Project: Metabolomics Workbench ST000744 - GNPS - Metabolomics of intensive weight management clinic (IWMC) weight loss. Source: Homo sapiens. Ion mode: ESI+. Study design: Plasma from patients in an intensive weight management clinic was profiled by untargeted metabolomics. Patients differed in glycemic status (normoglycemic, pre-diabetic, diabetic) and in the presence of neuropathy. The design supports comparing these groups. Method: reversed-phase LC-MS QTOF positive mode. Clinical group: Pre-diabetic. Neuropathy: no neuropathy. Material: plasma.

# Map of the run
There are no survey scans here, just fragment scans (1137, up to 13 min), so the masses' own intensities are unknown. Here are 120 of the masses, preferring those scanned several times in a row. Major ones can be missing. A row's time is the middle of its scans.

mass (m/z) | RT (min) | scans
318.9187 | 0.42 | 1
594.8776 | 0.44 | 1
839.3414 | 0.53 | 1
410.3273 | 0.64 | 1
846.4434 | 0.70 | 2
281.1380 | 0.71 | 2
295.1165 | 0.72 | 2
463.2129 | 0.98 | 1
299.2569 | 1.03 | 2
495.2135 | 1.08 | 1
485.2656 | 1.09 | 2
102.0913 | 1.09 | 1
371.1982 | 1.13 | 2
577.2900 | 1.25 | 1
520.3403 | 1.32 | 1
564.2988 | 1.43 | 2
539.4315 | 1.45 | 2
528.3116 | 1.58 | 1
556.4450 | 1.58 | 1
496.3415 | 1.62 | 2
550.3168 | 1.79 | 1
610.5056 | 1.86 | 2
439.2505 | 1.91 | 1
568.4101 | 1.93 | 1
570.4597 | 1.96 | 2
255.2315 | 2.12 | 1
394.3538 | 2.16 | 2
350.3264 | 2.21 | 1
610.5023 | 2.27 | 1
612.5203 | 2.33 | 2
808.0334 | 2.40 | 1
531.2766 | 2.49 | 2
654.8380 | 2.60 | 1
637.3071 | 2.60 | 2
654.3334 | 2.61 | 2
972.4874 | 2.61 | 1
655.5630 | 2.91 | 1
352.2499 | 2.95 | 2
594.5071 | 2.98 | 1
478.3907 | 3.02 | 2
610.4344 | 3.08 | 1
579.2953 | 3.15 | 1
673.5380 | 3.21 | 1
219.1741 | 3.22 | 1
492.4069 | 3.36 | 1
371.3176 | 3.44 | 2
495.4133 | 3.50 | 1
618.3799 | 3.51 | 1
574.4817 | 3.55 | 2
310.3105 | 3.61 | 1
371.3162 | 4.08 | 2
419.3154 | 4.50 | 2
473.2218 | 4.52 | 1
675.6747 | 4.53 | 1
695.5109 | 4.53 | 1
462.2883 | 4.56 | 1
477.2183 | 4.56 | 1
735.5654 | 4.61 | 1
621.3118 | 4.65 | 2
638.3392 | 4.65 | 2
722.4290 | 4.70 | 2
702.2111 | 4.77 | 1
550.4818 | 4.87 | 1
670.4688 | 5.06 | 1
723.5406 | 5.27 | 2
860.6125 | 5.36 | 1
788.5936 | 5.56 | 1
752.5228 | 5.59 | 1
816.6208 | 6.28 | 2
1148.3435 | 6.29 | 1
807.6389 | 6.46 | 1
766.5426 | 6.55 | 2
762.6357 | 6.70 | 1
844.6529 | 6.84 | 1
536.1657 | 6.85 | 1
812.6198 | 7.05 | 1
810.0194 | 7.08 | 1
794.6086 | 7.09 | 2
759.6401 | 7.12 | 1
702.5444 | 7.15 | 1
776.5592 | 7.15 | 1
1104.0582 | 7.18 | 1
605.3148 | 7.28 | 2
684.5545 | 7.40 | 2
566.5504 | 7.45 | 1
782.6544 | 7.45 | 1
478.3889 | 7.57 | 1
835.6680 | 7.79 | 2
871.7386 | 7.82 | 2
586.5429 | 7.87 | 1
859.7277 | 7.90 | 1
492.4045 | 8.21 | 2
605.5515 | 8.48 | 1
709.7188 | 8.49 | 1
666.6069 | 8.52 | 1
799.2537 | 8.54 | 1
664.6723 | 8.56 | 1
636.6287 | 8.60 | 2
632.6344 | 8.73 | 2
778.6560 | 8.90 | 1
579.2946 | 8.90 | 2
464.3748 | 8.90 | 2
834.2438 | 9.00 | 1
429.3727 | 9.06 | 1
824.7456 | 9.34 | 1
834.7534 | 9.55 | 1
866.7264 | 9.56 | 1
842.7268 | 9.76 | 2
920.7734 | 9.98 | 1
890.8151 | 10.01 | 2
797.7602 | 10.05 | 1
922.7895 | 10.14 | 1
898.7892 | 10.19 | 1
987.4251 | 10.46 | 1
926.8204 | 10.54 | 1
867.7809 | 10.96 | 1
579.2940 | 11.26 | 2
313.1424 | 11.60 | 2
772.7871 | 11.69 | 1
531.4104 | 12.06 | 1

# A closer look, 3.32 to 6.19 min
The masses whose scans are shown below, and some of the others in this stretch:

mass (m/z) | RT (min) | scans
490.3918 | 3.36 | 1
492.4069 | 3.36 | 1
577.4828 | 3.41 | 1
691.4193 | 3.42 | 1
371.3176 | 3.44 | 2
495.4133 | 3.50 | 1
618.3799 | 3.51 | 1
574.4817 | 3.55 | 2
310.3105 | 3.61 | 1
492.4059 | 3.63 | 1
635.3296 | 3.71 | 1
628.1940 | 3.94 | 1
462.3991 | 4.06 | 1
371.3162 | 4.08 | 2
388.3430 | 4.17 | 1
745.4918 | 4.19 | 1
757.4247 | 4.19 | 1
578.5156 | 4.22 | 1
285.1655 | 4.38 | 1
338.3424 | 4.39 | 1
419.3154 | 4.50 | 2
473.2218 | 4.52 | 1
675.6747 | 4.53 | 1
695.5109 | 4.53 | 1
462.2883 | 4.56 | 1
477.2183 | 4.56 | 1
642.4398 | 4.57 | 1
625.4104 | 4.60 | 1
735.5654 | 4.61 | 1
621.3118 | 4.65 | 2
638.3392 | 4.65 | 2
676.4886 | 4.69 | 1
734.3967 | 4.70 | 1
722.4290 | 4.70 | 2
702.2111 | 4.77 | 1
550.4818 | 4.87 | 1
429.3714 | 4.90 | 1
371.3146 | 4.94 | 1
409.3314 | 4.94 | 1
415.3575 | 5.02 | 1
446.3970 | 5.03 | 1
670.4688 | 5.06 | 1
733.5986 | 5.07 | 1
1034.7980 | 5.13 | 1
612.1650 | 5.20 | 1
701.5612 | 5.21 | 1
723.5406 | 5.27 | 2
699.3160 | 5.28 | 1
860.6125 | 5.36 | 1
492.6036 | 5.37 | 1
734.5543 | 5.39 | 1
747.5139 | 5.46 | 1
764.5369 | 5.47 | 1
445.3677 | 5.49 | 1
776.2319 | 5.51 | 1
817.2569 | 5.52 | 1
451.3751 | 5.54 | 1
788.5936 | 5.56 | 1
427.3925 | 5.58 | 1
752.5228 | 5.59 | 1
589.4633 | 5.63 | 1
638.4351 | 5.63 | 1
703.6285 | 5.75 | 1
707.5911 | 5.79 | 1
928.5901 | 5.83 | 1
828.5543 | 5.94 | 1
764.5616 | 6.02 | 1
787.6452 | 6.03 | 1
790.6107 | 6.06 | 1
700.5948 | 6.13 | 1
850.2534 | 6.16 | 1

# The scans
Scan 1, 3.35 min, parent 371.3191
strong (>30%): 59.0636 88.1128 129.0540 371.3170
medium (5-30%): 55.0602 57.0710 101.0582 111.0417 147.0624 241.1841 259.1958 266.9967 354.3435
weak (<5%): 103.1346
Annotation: Best ion formula, uncertain: C22H43O4+. A better scan would help confirm this.

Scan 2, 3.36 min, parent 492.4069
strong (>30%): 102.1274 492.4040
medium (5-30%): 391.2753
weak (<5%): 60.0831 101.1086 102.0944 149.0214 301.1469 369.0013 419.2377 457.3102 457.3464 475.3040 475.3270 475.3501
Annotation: Best ion formula, uncertain: C30H54NO4+. A better scan would help confirm this. Confidence 0.71.
Peak formulas, by exact mass:
492.4040 = C30H54NO4+ (precursor)
102.1274 = C6H16N+

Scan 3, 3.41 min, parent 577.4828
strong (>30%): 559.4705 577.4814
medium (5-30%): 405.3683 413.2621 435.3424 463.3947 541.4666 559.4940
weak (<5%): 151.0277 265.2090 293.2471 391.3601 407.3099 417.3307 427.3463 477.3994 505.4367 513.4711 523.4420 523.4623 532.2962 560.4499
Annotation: Best ion formula, uncertain: C36H65O5+. A better scan would help confirm this. Confidence 0.74.
Peak formulas, by exact mass:
577.4814 = C36H65O5+ (precursor)
559.4705 = C36H63O4+ (loss of H2O)
505.4367 = C36H57O+
463.3947 = C33H51O+

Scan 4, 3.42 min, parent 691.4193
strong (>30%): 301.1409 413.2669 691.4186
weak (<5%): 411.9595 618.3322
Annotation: Best ion formula, uncertain: C40H60NaO8+. A better scan would help confirm this. Confidence 0.81.

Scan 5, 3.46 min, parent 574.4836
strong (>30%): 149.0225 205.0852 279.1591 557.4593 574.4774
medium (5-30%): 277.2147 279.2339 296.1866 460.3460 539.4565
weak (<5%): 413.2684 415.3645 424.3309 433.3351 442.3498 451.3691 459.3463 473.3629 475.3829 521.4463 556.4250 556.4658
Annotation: Best ion formula, uncertain: C36H64NO4+. Confidence 0.65.
Peak formulas, by exact mass:
574.4774 = C36H64NO4+ (precursor)
557.4593 = C36H61O4+ (loss of NH3)
473.3629 = C30H49O4+
296.1866 = C16H26NO4+
279.1591 = C16H23O4+
277.2147 = C18H29O2+
205.0852 = C12H13O3+
149.0225 = C8H5O3+

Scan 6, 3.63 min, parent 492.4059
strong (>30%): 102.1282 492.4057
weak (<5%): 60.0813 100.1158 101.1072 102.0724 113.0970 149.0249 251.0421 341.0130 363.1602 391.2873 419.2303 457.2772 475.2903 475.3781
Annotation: Best ion formula, uncertain: C30H54NO4+. Confidence 0.81.

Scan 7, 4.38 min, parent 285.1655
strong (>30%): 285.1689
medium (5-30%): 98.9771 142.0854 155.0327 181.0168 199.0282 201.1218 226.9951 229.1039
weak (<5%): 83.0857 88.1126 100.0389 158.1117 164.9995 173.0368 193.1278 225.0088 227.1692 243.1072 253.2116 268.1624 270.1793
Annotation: Low-mass fragments fit 88.1126 C5H14N+, 83.0857 C6H11+. No formula scored well. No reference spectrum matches.

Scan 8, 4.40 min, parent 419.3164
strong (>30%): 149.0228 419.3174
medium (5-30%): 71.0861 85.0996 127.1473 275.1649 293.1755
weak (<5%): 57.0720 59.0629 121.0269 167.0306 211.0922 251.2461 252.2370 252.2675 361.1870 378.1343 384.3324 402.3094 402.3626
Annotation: Likely Diisononyl phthalate, CC(C)CCCCCCOC(=O)c1ccccc1C(=O)OCCCCCCC(C)C or a close isomer (C26H42O4, [M+H]+). Confidence 0.76. Likely class: Benzene and substituted derivatives.
Peak formulas, by exact mass:
419.3174 = C26H43O4+ (precursor)
293.1755 = C17H25O4+
275.1649 = C17H23O3+
149.0228 = C8H5O3+
127.1473 = C9H19+
71.0861 = C5H11+

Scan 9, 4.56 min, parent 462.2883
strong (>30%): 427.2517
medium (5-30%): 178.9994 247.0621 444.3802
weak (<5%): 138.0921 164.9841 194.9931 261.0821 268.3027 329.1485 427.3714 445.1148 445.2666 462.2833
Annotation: Precursor loses H2O + NH3 to 427.2517. Formula candidates: C23H44NO6S+, score 0.14. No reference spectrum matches.

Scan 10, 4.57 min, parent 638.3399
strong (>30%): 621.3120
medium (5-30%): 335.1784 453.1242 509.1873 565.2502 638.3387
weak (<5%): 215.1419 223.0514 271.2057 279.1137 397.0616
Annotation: Best ion formula, uncertain: C33H54NO7P2+. Confidence 0.59.
Candidates for C33H50O7P2 [M+NH4]+, with the chance of each:
CC(C)(C)c1ccc(OP2OCC3(CO2)COP(=O)(Oc2ccc(C(C)(C)C)cc2C(C)(C)C)OC3)c(C(C)(C)C)c1, p=0.39
not listed, p=0.61
Peak formulas, by exact mass:
638.3387 = C33H54NO7P2+ (precursor)
621.3120 = C33H51O7P2+ (loss of NH3)
565.2502 = C29H43O7P2+ (loss of C4H11N)
509.1873 = C25H35O7P2+
453.1242 = C21H27O7P2+

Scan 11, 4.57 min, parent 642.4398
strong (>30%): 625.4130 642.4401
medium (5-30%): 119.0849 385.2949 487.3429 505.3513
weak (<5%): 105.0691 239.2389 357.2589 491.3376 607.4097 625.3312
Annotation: Precursor loses NH3 to 625.4130. Formula candidates: C38H60NO7+, score 0.58. Under C38H60NO7+: peaks explained: 625.4130 C38H57O7+, 505.3513 C30H49O6+, 487.3429 C30H47O5+, 385.2949 C22H41O5+, 119.0849 C9H11+. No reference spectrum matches.

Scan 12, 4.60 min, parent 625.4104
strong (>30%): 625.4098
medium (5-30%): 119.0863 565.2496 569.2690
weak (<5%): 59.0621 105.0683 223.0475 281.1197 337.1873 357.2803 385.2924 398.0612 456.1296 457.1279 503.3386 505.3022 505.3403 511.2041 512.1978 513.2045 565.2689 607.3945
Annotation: Precursor loses H2O to 607.3945. Low-mass fragments fit 119.0863 C9H11+. No formula scored well. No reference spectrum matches.

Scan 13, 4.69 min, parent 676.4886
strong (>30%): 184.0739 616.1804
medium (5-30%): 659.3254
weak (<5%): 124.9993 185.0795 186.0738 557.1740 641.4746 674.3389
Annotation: Composition C36H71NO8P+; not identified further.

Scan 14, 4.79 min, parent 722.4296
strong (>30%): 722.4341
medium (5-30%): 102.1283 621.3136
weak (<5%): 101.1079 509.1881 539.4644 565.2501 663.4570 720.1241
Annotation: Low-mass fragments fit 102.1283 C6H16N+, 101.1079 C5H13N2+. No formula scored well. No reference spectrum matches.

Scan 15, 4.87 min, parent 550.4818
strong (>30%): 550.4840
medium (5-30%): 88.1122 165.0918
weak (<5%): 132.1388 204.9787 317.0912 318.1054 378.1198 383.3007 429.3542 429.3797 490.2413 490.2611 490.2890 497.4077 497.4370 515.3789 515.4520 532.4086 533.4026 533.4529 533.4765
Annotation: Low-mass fragments fit 132.1388 C7H18NO+, 88.1122 C5H14N+. Formula candidates: C34H64NO4+, score 0.19. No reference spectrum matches.

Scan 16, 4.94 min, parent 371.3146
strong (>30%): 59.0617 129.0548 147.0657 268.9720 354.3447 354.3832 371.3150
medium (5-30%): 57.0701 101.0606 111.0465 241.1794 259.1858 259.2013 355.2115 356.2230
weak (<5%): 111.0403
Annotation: Ion C22H43O4+, likely [M+H]+ of C22H42O4; structure open.

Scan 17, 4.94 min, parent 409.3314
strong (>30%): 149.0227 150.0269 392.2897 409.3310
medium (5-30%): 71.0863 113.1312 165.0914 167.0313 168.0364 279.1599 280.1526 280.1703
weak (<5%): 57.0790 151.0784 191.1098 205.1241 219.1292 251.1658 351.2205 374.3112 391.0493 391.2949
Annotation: Low-mass fragments fit 113.1312 C8H17+, 71.0863 C5H11+. No formula scored well. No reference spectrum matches.

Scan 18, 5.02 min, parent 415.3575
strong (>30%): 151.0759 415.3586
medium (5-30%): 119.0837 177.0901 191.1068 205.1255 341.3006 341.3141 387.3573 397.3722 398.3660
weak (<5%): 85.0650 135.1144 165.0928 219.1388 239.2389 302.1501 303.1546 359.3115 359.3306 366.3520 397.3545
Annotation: Best ion formula, uncertain: C28H47O2+. The call may need more than this one scan. Confidence 0.56.
Peak formulas, by exact mass:
415.3586 = C28H47O2+ (precursor)
359.3306 = C25H43O+ (loss of C3H4O)
219.1388 = C14H19O2+
191.1068 = C12H15O2+
177.0901 = C11H13O2+
151.0759 = C9H11O2+
85.0650 = C5H9O+

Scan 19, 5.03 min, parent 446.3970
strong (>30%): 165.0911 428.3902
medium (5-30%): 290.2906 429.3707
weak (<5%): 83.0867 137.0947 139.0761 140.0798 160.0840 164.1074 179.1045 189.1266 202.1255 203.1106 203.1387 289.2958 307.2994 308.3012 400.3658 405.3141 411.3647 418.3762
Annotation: Precursor loses NH3 to 429.3707. Formula candidates: C29H52NO2+, score 0.89. If right, neutral C29H51NO2, [M+H]+. Under C29H52NO2+: assigned product ions: 429.3707 C29H49O2+, 428.3902 C29H50NO+, 165.0911 C10H13O2+, 139.0761 C8H11O2+. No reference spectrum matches.

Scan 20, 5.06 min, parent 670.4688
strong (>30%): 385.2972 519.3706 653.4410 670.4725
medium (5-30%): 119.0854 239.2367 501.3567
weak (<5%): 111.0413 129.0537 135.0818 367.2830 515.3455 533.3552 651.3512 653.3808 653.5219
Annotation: Best ion formula, uncertain: C40H64NO7+. Confidence 0.62.
Peak formulas, by exact mass:
670.4725 = C40H64NO7+ (precursor)
653.4410 = C40H61O7+ (loss of NH3)
501.3567 = C31H49O5+
239.2367 = C16H31O+
119.0854 = C9H11+

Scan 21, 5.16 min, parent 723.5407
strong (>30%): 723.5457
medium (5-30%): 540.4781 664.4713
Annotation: A weak lead: SM 34:2;O2, C39H77N2O6P, [M+Na]+. Confidence 0.56.
Peak formulas, by exact mass:
723.5457 = C39H77N2NaO6P+ (precursor)
664.4713 = C36H68NNaO6P+ (loss of C3H9N)

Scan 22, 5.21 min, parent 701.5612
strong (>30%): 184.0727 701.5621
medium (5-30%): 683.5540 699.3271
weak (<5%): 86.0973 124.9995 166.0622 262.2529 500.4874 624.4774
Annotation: Appears at about the same time as scan 21, and together they fit one molecule, C39H77N2O6P, as [M+Na]+ there and [M+H]+ here. sphingomyelin; SM 34:2;O2; C39H77N2O6P; [M+H]+.
Peak formulas, by exact mass:
701.5621 = C39H78N2O6P+ (precursor)
184.0727 = C5H15NO4P+
124.9995 = C2H6O4P+

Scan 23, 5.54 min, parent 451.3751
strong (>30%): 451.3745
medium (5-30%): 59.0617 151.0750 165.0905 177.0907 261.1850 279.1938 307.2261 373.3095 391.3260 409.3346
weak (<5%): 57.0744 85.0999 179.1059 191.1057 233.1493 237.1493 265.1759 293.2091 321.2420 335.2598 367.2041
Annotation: Best ion formula, uncertain: C28H51O4+. Confidence 0.64.
Peak formulas, by exact mass:
451.3745 = C28H51O4+ (precursor)
373.3095 = C25H41O2+
335.2598 = C21H35O3+
321.2420 = C20H33O3+
307.2261 = C19H31O3+
293.2091 = C18H29O3+
279.1938 = C17H27O3+
237.1493 = C14H21O3+
191.1057 = C12H15O2+
179.1059 = C11H15O2+
177.0907 = C11H13O2+
165.0905 = C10H13O2+
151.0750 = C9H11O2+
85.0999 = C6H13+

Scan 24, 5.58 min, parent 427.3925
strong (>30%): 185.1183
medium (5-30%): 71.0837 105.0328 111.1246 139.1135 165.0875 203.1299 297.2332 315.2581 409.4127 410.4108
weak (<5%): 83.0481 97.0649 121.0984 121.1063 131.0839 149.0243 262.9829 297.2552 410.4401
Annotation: Formula candidates: C25H51N2O3+, score 0.14. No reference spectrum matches.

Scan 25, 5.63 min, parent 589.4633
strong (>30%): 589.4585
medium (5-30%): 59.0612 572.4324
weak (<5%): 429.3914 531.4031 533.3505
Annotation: Precursor loses NH3 to 572.4324. Low-mass fragments fit 59.0612 C2H7N2+. No formula scored well. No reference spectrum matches.

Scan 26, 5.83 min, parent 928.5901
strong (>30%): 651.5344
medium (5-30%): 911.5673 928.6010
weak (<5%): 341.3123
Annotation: Ion C49H87NO13P+, likely [M+NH4]+ of C49H83O13P; structure open. Confidence 0.82.
Peak formulas, by exact mass:
911.5673 = C49H84O13P+ (loss of NH3)

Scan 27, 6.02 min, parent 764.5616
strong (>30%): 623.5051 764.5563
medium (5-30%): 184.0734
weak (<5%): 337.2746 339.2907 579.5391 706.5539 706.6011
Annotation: A weak lead: PC O-36:6, C44H78NO7P, [M+H]+. A better scan would help confirm this. Confidence 0.63.
Peak formulas, by exact mass:
764.5563 = C44H79NO7P+ (precursor)
706.5539 = C42H77NO5P+ (loss of C2H2O2)
184.0734 = C5H15NO4P+

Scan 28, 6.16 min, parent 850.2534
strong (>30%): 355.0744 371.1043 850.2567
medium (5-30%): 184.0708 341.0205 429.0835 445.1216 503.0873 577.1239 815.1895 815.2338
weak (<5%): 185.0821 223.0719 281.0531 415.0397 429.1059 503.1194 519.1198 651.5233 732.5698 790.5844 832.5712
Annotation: Reads as siloxane background ion. A better scan would help confirm this. Confidence 0.93.

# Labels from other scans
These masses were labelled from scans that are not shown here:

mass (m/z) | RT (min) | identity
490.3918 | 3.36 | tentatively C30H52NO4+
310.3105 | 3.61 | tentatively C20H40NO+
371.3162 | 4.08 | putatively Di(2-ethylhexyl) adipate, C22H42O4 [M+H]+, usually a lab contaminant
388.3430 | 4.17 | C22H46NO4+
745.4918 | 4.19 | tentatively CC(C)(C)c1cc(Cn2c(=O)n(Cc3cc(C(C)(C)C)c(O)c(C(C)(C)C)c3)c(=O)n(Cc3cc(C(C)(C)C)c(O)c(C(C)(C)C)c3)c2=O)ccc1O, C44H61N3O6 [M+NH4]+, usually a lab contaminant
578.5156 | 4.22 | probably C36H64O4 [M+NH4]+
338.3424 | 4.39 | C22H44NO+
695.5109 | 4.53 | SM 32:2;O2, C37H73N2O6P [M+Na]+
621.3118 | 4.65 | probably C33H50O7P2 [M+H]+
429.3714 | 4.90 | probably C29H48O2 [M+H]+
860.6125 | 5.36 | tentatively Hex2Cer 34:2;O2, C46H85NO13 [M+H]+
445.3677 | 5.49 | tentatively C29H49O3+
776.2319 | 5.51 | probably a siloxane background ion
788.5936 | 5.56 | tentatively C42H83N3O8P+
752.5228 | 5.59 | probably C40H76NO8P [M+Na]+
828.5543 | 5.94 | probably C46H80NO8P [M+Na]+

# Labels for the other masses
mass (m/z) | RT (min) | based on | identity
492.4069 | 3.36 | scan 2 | tentatively C30H54NO4+
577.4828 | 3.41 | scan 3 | tentatively C36H65O5+
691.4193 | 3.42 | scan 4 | tentatively C40H60NaO8+
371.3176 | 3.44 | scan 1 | tentatively C22H43O4+
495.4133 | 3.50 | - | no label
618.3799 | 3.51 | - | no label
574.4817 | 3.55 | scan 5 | tentatively C36H64NO4+
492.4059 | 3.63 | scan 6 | tentatively C30H54NO4+
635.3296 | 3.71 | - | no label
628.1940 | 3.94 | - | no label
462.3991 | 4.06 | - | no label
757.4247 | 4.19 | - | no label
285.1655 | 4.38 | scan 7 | no label
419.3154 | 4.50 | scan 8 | likely Diisononyl phthalate or an isomer, C26H42O4 [M+H]+, usually a lab contaminant
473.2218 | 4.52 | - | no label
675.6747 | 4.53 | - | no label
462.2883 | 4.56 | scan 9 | no label
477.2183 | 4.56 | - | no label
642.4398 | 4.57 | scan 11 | no label
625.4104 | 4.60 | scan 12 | no label
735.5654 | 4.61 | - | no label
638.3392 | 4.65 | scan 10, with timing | probably [M+NH4]+ of the molecule that gives 621.3118 (C33H50O7P2)
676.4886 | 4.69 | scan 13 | probably C36H71NO8P+
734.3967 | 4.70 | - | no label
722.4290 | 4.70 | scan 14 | no label
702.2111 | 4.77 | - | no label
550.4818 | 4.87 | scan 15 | no label
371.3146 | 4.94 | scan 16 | probably C22H42O4 [M+H]+
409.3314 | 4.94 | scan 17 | no label
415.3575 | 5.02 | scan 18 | tentatively C28H47O2+
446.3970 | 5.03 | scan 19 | no label
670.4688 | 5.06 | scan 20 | tentatively C40H64NO7+
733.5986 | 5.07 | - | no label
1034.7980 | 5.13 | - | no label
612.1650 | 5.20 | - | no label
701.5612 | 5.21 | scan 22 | SM 34:2;O2, C39H77N2O6P [M+H]+
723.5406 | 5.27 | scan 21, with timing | probably [M+Na]+ of the molecule that gives 701.5612 (SM 34:2;O2)
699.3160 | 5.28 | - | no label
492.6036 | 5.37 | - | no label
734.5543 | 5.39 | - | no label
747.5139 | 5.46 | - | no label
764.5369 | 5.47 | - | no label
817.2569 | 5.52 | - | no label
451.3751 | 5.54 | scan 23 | tentatively C28H51O4+
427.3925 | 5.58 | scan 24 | no label
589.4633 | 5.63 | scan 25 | no label
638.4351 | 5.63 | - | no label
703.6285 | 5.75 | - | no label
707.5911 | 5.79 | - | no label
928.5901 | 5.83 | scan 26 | probably C49H83O13P [M+NH4]+
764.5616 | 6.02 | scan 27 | tentatively PC O-36:6, C44H78NO7P [M+H]+
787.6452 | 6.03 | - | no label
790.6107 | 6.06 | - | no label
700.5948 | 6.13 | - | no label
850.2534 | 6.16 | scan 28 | probably a siloxane background ion

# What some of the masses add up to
- At 4.65 min, 2 masses probably come from one molecule, C33H50O7P2: 621.3118 [M+H]+ and 638.3392 [M+NH4]+.
- At 5.21 min, 2 masses probably come from one molecule, SM 34:2;O2 (C39H77N2O6P): 701.5612 [M+H]+ and 723.5406 [M+Na]+.